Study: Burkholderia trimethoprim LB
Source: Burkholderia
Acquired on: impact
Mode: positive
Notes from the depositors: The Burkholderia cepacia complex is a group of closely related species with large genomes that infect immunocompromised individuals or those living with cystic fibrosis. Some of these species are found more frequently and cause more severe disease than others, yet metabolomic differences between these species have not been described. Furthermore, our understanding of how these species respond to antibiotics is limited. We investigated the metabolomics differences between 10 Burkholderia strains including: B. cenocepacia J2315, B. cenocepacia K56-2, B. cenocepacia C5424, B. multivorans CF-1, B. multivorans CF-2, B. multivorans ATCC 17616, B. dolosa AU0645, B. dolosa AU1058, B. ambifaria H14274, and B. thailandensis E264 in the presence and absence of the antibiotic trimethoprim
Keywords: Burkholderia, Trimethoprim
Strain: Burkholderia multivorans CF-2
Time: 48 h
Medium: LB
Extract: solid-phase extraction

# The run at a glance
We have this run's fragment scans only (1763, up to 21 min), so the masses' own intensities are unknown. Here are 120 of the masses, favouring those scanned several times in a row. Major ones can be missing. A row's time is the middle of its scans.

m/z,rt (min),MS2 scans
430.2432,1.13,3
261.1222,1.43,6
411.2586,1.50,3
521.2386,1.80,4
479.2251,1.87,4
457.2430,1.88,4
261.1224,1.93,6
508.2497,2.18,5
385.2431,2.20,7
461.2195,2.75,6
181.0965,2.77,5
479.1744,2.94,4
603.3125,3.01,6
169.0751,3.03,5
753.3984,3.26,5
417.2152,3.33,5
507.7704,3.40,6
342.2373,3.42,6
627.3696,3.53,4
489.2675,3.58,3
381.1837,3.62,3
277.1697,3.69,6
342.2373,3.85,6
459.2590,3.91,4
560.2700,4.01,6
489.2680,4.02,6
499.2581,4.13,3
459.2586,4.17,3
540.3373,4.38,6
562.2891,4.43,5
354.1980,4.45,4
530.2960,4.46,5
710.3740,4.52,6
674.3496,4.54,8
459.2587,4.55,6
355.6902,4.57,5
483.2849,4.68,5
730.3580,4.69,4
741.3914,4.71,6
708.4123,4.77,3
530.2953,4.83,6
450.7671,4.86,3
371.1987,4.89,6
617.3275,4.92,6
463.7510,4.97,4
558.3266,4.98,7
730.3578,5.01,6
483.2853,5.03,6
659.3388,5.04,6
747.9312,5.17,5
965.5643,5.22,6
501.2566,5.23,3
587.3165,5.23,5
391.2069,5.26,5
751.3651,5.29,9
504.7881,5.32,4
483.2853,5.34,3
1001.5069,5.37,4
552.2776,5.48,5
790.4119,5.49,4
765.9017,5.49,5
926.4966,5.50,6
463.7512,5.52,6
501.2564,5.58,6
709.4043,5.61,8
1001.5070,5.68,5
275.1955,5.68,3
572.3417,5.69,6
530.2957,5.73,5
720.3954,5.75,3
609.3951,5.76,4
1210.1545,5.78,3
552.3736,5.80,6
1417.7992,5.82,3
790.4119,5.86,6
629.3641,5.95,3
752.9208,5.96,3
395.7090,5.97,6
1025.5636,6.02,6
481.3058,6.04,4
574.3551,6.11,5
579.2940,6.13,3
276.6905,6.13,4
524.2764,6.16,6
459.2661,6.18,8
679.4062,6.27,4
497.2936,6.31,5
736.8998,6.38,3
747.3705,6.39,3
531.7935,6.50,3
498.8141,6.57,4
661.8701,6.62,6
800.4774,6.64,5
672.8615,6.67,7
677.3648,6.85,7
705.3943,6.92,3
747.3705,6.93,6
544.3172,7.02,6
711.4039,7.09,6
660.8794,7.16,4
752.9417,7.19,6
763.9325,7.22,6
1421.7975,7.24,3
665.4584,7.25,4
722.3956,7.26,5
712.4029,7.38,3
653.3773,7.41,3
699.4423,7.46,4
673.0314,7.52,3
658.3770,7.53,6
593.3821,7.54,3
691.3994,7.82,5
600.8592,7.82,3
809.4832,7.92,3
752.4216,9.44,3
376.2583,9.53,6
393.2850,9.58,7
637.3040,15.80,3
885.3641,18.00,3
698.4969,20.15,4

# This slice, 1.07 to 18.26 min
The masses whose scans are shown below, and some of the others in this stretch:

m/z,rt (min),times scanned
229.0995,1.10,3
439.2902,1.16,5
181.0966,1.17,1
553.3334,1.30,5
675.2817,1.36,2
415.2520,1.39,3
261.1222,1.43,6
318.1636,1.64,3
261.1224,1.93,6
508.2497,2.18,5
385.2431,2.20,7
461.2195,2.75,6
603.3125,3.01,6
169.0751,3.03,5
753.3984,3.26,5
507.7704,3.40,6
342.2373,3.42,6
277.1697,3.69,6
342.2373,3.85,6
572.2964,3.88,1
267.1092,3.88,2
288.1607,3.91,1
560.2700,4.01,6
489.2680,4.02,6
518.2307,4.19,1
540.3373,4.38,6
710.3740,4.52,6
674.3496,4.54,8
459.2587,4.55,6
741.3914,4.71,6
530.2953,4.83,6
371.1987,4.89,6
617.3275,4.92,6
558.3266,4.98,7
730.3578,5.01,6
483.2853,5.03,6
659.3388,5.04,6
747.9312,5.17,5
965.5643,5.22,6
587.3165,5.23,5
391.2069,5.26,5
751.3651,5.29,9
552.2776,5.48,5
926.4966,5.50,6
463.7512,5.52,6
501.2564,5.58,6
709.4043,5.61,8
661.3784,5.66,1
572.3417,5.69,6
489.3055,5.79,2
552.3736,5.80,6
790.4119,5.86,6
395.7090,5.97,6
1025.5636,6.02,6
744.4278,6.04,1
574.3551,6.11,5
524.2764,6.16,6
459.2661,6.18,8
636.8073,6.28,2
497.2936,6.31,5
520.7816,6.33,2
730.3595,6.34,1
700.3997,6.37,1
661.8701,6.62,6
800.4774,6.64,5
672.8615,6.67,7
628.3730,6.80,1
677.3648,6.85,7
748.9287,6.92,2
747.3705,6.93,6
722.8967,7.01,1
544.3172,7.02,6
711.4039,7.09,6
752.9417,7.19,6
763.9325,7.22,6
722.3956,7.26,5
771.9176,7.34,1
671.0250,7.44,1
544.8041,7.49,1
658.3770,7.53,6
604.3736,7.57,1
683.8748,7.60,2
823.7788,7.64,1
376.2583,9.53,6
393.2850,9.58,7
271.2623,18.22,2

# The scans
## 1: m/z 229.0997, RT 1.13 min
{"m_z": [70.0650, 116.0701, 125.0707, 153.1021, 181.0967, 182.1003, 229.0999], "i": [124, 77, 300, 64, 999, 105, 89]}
Ion formula C10H17N2O2S+; adduct and structure open.

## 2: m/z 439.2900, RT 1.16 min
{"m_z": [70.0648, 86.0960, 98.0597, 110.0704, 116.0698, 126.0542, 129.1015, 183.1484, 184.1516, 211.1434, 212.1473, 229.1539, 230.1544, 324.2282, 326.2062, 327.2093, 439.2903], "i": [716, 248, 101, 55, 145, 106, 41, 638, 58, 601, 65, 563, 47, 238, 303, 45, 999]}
Likely formula C22H38N4O5 ([M+H]+, ion C22H39N4O5+). Class: Polypeptides.
Ranked candidates for C22H38N4O5 [M+H]+:
CC(C)CC(N)C(=O)N1CCCC1C(=O)N1CCCC1C(=O)NC(CC(C)C)C(=O)O (4%)
CCC(C)C(NC(=O)C1CCCN1C(=O)C1CCCN1C(=O)C(N)CC(C)C)C(=O)O (in silico) (4%)
CCC(C)C(N)C(=O)N1CCCC1C(=O)N1CCCC1C(=O)NC(C(=O)O)C(C)CC (in silico) (3%)
CCC(C)C(N)C(=O)N1CCCC1C(=O)N1CCCC1C(=O)NC(CC(C)C)C(=O)O (in silico) (3%)
something else (86%)

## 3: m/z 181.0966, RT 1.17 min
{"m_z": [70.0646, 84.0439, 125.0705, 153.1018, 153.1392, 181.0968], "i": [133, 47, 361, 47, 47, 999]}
Ion formula C9H13N2O2+; adduct and structure open.

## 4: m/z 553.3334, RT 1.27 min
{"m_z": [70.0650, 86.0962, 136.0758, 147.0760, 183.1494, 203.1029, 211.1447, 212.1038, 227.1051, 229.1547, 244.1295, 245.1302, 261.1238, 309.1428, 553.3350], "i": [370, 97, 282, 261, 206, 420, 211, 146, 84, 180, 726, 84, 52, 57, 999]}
Likely formula C26H44N6O7 ([M+H]+, ion C26H45N6O7+).
Ranked candidates for C26H44N6O7 [M+H]+:
CC(C)CC(N)C(=O)N1CCCC1C(=O)NC(C(=O)N1CCCC1C(=O)NC(CCC(N)=O)C(=O)O)C(C)C (28%)
CCC(C)C(N)C(=O)N1CCCC1C(=O)NC(C(=O)N1CCCC1C(=O)NC(CCC(N)=O)C(=O)O)C(C)C (in silico) (4%)
something else (68%)

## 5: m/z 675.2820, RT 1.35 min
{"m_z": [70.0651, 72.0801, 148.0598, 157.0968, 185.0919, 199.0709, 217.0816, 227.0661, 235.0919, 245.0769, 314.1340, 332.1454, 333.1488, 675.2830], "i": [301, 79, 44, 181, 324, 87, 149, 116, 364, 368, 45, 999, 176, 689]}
Ion formula C27H43N6O14+; adduct and structure open. Class: Polypeptides.

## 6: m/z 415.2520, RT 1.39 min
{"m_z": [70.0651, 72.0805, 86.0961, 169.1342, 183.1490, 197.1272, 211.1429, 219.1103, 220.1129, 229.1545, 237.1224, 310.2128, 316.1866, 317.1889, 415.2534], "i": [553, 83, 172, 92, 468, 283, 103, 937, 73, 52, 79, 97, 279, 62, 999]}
Likely formula C19H34N4O6 ([M+H]+, ion C19H35N4O6+). Class: Polypeptides. This scan alone may not settle the call.
Ranked candidates for C19H34N4O6 [M+H]+:
CC(C)CC(NC(=O)C1CCCN1C(=O)C(N)C(C)C)C(=O)NC(CO)C(=O)O (in silico) (7%)
CCC(C)C(NC(=O)C1CCCN1C(=O)C(N)C(C)C)C(=O)NC(CO)C(=O)O (in silico) (6%)
something else (87%)

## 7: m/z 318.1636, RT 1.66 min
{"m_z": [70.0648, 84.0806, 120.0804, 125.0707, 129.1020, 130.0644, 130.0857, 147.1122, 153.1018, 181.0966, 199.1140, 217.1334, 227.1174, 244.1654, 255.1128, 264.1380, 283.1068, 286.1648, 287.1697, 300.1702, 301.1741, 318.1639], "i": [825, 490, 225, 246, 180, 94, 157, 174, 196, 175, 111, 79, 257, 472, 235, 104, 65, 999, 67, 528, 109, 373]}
By mass alone: 153.1018 C8H13N2O+, 129.1020 C6H13N2O+, 125.0707 C6H9N2O+, 84.0806 C5H10N+, 70.0648 C4H8N+. No confident formula. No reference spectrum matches.

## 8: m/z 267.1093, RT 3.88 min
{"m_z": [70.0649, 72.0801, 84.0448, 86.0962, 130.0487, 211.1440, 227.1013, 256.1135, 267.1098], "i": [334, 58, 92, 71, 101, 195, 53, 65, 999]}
Likely formula C11H20N2O3 ([M+K]+, ion C11H20KN2O3+). Another ion of the same compound would help confirm this.

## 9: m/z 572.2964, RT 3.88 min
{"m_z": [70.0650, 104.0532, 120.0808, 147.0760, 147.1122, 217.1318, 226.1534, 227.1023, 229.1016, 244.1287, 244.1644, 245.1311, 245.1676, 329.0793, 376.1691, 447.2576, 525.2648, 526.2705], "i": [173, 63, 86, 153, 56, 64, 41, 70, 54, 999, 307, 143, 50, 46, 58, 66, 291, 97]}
By mass alone: 147.1122 C6H15N2O2+, 147.0760 C5H11N2O3+, 70.0650 C4H8N+. No confident formula. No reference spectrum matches.

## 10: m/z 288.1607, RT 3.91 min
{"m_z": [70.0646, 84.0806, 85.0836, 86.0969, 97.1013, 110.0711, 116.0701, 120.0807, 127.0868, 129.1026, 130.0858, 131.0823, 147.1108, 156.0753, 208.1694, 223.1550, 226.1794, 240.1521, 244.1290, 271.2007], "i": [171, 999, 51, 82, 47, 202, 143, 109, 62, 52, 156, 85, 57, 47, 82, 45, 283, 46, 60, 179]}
By mass alone: 127.0868 C6H11N2O+, 116.0701 C5H10NO2+, 86.0969 C5H12N+, 84.0806 C5H10N+, 70.0646 C4H8N+. Candidate ion formulas, none certain: C14H26NO3S+ 0.11. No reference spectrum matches.

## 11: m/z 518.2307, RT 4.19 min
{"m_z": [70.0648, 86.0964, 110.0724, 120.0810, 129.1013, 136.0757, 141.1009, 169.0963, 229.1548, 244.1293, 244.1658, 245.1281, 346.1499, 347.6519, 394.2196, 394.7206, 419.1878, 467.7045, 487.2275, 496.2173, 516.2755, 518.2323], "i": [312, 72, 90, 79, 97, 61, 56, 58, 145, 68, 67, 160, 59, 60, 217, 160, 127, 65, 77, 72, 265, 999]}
By mass alone: 136.0757 C8H10NO+, 86.0964 C5H12N+, 70.0648 C4H8N+. No confident formula. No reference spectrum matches.

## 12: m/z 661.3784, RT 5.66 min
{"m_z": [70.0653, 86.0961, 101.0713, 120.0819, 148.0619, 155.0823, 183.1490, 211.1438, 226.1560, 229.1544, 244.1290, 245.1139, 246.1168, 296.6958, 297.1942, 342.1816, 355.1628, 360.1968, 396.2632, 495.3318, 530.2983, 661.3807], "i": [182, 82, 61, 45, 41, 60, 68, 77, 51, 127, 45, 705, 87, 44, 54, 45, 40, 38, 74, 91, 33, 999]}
By mass alone: 101.0713 C4H9N2O+, 86.0961 C5H12N+, 70.0653 C4H8N+. No confident formula. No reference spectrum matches.

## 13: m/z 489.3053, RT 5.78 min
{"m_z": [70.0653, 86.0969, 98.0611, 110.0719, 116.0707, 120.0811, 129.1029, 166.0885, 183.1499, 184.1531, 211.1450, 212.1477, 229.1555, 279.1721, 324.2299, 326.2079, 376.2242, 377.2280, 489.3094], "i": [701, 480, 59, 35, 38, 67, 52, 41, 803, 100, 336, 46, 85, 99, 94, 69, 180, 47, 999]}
By mass alone: 86.0969 C5H12N+, 70.0653 C4H8N+. No confident formula. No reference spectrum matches.

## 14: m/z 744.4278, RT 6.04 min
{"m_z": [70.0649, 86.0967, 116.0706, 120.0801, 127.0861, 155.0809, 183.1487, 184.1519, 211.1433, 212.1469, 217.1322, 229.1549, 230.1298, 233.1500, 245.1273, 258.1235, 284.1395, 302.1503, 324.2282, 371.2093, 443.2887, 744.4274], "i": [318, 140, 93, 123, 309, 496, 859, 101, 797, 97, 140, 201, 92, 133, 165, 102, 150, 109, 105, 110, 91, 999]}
By mass alone: 116.0706 C5H10NO2+, 86.0967 C5H12N+, 70.0649 C4H8N+. No confident formula. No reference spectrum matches.

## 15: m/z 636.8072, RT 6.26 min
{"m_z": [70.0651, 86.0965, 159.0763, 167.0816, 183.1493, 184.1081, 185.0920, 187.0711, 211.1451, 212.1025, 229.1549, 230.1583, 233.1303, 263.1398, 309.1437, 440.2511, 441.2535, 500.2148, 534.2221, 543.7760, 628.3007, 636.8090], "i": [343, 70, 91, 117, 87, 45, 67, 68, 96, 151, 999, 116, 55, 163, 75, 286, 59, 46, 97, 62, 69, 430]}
By mass alone: 167.0816 C8H11N2O2+, 159.0763 C6H11N2O3+, 86.0965 C5H12N+, 70.0651 C4H8N+. No confident formula. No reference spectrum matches.

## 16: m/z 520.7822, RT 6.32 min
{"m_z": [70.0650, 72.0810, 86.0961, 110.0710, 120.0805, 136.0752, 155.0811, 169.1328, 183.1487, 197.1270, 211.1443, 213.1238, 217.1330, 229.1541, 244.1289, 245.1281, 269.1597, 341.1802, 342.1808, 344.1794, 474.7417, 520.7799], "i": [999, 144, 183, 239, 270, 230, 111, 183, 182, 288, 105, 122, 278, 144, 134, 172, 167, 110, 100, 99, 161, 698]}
Precursor loses C2H6O to 474.7417. By mass alone: 155.0811 C7H11N2O2+, 110.0710 C5H8N3+, 86.0961 C5H12N+, 72.0810 C4H10N+, 70.0650 C4H8N+. No confident formula. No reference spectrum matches.

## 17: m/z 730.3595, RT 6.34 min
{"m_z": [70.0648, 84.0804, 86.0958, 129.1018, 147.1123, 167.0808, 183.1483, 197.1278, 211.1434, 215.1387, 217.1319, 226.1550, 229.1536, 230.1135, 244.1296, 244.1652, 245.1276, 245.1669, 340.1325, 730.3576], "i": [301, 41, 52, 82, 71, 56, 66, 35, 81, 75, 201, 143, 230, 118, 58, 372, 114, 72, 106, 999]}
Best ion formula, uncertain: C35H52N7O8S+.

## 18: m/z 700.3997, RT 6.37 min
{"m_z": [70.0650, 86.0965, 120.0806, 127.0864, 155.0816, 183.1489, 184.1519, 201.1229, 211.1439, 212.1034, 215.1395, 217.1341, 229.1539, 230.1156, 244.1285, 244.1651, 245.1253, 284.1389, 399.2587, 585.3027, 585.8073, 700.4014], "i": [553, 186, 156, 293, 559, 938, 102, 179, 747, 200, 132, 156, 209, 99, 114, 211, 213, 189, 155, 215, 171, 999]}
Likely formula C35H53N7O8 ([M+H]+, ion C35H54N7O8+). Class: Polypeptides.

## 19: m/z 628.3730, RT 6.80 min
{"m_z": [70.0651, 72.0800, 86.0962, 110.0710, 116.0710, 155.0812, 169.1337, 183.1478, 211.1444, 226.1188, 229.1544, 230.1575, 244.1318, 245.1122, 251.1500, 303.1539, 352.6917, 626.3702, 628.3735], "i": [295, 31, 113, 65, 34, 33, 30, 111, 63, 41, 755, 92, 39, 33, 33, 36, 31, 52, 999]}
By mass alone: 110.0710 C5H8N3+, 86.0962 C5H12N+, 70.0651 C4H8N+. No confident formula. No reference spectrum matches.

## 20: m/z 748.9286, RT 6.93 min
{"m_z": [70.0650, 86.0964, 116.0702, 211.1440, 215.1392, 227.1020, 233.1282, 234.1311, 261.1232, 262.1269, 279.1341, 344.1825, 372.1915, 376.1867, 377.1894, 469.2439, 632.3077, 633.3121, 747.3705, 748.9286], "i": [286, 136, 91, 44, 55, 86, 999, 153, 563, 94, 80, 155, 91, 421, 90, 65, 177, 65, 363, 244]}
By mass alone: 116.0702 C5H10NO2+, 86.0964 C5H12N+, 70.0650 C4H8N+. No confident formula. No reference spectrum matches.

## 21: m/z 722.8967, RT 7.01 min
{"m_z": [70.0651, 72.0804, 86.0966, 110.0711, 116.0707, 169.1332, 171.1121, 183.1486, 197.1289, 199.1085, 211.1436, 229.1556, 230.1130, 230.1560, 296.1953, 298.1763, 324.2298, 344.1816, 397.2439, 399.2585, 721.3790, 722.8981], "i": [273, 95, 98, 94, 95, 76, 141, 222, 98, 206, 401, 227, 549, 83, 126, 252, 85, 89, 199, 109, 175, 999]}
By mass alone: 116.0707 C5H10NO2+, 110.0711 C5H8N3+, 86.0966 C5H12N+, 72.0804 C4H10N+, 70.0651 C4H8N+. No confident formula. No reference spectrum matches.

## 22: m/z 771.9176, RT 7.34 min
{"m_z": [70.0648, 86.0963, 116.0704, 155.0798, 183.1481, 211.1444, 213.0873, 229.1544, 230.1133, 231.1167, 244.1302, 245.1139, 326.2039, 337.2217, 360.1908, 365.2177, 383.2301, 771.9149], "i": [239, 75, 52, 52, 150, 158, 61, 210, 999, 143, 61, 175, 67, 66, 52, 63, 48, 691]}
By mass alone: 116.0704 C5H10NO2+, 86.0963 C5H12N+, 70.0648 C4H8N+. No confident formula. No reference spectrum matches.

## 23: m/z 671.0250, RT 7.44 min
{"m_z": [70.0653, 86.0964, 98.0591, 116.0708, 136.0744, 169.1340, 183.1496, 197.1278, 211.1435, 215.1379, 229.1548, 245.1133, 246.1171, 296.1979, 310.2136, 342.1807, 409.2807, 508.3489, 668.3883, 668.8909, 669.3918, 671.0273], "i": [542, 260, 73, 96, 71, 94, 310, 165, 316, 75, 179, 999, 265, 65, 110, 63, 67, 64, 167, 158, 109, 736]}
By mass alone: 169.1340 C9H17N2O+, 116.0708 C5H10NO2+, 86.0964 C5H12N+, 70.0653 C4H8N+. No confident formula. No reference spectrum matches.

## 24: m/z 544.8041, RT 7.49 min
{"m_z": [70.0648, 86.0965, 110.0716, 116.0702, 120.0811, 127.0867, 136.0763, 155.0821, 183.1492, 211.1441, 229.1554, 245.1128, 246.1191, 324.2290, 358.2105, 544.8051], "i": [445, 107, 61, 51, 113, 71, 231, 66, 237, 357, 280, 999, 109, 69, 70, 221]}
By mass alone: 127.0867 C6H11N2O+, 116.0702 C5H10NO2+, 86.0965 C5H12N+, 70.0648 C4H8N+. No confident formula. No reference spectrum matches.

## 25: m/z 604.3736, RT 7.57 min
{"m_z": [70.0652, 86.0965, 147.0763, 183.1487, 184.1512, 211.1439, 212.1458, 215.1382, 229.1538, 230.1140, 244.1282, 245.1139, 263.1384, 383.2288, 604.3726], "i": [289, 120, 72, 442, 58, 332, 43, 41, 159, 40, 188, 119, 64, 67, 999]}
By mass alone: 147.0763 C5H11N2O3+, 86.0965 C5H12N+, 70.0652 C4H8N+. No confident formula. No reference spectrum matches.

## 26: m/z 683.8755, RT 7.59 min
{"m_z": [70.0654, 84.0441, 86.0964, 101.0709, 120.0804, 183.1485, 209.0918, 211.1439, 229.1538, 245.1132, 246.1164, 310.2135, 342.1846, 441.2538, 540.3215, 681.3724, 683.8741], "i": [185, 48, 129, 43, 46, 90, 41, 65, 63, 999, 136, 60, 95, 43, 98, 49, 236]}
By mass alone: 86.0964 C5H12N+, 70.0654 C4H8N+. No confident formula. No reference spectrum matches.

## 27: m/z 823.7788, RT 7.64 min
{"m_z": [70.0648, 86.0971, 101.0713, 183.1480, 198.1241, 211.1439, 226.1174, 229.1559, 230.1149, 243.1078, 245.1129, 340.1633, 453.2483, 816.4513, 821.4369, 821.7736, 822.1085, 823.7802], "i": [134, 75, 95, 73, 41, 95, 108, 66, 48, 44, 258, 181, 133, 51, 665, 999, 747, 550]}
By mass alone: 101.0713 C4H9N2O+, 70.0648 C4H8N+. No confident formula. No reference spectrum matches.

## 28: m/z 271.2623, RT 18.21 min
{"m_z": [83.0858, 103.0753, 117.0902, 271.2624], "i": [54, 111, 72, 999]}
[M+H]+ of C17H34O2; a weak lead is Methyl hexadecanoate, CCCCCCCCCCCCCCCC(=O)OC or something close to it.
Ranked candidates for C17H34O2 [M+H]+:
Methyl hexadecanoate, CCCCCCCCCCCCCCCC(=O)OC (41%)
Ethyl pentadecanoate, CCCCCCCCCCCCCCC(=O)OCC (5%)
undecyl hexanoate, CCCCCCCCCCCOC(=O)CCCCC (5%)
something else (49%)

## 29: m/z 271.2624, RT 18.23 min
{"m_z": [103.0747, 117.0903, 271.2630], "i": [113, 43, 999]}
Likely formula C17H34O2 ([M+H]+, ion C17H35O2+). This scan alone may not settle the call.
Ranked candidates for C17H34O2 [M+H]+:
Methyl hexadecanoate, CCCCCCCCCCCCCCCC(=O)OC (37%)
Ethyl pentadecanoate, CCCCCCCCCCCCCCC(=O)OCC (5%)
undecyl hexanoate, CCCCCCCCCCCOC(=O)CCCCC (5%)
something else (53%)

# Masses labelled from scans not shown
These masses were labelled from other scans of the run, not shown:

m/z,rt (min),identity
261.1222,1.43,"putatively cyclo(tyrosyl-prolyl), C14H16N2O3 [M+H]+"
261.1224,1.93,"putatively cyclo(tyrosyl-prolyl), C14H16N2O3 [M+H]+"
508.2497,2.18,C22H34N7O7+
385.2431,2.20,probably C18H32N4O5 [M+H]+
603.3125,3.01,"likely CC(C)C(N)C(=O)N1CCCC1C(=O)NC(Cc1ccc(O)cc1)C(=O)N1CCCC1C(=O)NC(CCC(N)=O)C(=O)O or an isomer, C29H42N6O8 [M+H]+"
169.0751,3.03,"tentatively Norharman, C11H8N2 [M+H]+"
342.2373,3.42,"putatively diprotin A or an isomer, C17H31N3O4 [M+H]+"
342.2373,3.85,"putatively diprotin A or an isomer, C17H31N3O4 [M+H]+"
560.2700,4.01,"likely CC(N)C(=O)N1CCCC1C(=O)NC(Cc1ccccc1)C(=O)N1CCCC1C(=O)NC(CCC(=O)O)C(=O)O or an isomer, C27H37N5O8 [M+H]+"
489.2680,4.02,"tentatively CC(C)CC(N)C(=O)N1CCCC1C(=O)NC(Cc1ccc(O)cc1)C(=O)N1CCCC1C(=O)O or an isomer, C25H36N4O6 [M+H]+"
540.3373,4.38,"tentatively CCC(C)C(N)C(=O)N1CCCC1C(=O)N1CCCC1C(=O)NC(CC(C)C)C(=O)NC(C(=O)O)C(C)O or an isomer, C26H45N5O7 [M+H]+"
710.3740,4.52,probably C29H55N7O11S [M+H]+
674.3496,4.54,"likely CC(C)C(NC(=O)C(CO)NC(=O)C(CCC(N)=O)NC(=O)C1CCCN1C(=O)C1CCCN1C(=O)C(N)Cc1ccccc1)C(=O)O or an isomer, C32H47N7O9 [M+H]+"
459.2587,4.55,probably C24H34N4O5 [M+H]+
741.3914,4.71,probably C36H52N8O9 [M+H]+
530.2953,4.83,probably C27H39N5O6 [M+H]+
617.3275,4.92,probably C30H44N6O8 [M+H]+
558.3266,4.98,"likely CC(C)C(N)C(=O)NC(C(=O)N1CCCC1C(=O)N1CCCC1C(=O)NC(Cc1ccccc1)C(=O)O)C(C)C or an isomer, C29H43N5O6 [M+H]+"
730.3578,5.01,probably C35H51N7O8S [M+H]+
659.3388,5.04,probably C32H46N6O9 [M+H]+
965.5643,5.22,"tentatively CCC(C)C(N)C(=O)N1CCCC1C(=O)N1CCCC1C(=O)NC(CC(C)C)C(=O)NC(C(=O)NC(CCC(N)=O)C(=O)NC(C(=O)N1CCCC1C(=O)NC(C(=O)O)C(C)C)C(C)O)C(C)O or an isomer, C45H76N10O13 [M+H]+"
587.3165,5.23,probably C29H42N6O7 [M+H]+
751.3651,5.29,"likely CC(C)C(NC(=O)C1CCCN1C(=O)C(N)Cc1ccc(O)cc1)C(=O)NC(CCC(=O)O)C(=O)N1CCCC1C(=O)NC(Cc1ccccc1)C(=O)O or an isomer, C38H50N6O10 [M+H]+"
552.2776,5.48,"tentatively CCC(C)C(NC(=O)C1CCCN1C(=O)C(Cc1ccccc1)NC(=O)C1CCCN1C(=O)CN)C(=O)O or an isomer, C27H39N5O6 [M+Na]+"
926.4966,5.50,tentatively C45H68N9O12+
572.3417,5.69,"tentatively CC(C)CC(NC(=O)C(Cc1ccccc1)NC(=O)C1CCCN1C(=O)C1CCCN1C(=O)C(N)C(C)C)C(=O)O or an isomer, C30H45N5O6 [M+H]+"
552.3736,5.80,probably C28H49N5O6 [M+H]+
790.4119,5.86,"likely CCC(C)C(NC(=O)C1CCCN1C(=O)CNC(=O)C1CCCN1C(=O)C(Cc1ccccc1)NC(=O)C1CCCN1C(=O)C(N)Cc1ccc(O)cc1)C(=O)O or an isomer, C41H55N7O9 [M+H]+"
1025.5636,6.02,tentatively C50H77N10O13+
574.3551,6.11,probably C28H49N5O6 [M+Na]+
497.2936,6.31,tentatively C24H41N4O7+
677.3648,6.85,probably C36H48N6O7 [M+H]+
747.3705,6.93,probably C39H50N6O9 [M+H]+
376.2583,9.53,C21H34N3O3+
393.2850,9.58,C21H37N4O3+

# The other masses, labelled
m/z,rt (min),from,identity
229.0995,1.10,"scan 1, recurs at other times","C10H17N2O2S+ (perhaps background, or a peak's tail)"
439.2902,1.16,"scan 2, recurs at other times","probably C22H38N4O5 [M+H]+ (perhaps background, or a peak's tail)"
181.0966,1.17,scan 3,C9H13N2O2+
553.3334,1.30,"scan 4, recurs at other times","probably C26H44N6O7 [M+H]+ (perhaps background, or a peak's tail)"
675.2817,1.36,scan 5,C27H43N6O14+
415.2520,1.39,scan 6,probably C19H34N4O6 [M+H]+
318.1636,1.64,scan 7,not assigned
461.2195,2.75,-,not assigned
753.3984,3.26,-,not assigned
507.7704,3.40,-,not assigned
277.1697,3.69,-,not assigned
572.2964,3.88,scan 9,not assigned
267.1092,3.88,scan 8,probably C11H20N2O3 [M+K]+
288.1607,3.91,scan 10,not assigned
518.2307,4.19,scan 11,not assigned
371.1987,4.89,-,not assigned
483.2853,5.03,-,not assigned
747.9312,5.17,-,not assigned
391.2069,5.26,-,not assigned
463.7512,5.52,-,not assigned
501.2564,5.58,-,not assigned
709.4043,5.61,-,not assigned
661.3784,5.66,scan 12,not assigned
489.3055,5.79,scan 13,not assigned
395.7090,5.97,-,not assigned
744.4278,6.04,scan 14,not assigned
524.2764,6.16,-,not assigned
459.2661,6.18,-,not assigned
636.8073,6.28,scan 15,not assigned
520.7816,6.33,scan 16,not assigned
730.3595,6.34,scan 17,tentatively C35H52N7O8S+
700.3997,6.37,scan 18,probably C35H53N7O8 [M+H]+
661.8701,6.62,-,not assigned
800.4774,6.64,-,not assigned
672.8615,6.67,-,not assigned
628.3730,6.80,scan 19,not assigned
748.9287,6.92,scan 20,not assigned
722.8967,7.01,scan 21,not assigned
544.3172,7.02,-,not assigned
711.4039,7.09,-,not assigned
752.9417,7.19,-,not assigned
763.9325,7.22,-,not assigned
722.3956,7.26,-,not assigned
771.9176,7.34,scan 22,not assigned
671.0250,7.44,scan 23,not assigned
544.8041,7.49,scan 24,not assigned
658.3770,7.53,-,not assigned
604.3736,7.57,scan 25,not assigned
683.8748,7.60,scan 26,not assigned
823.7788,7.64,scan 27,not assigned
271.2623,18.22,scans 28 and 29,"tentatively Methyl hexadecanoate or an isomer, C17H34O2 [M+H]+"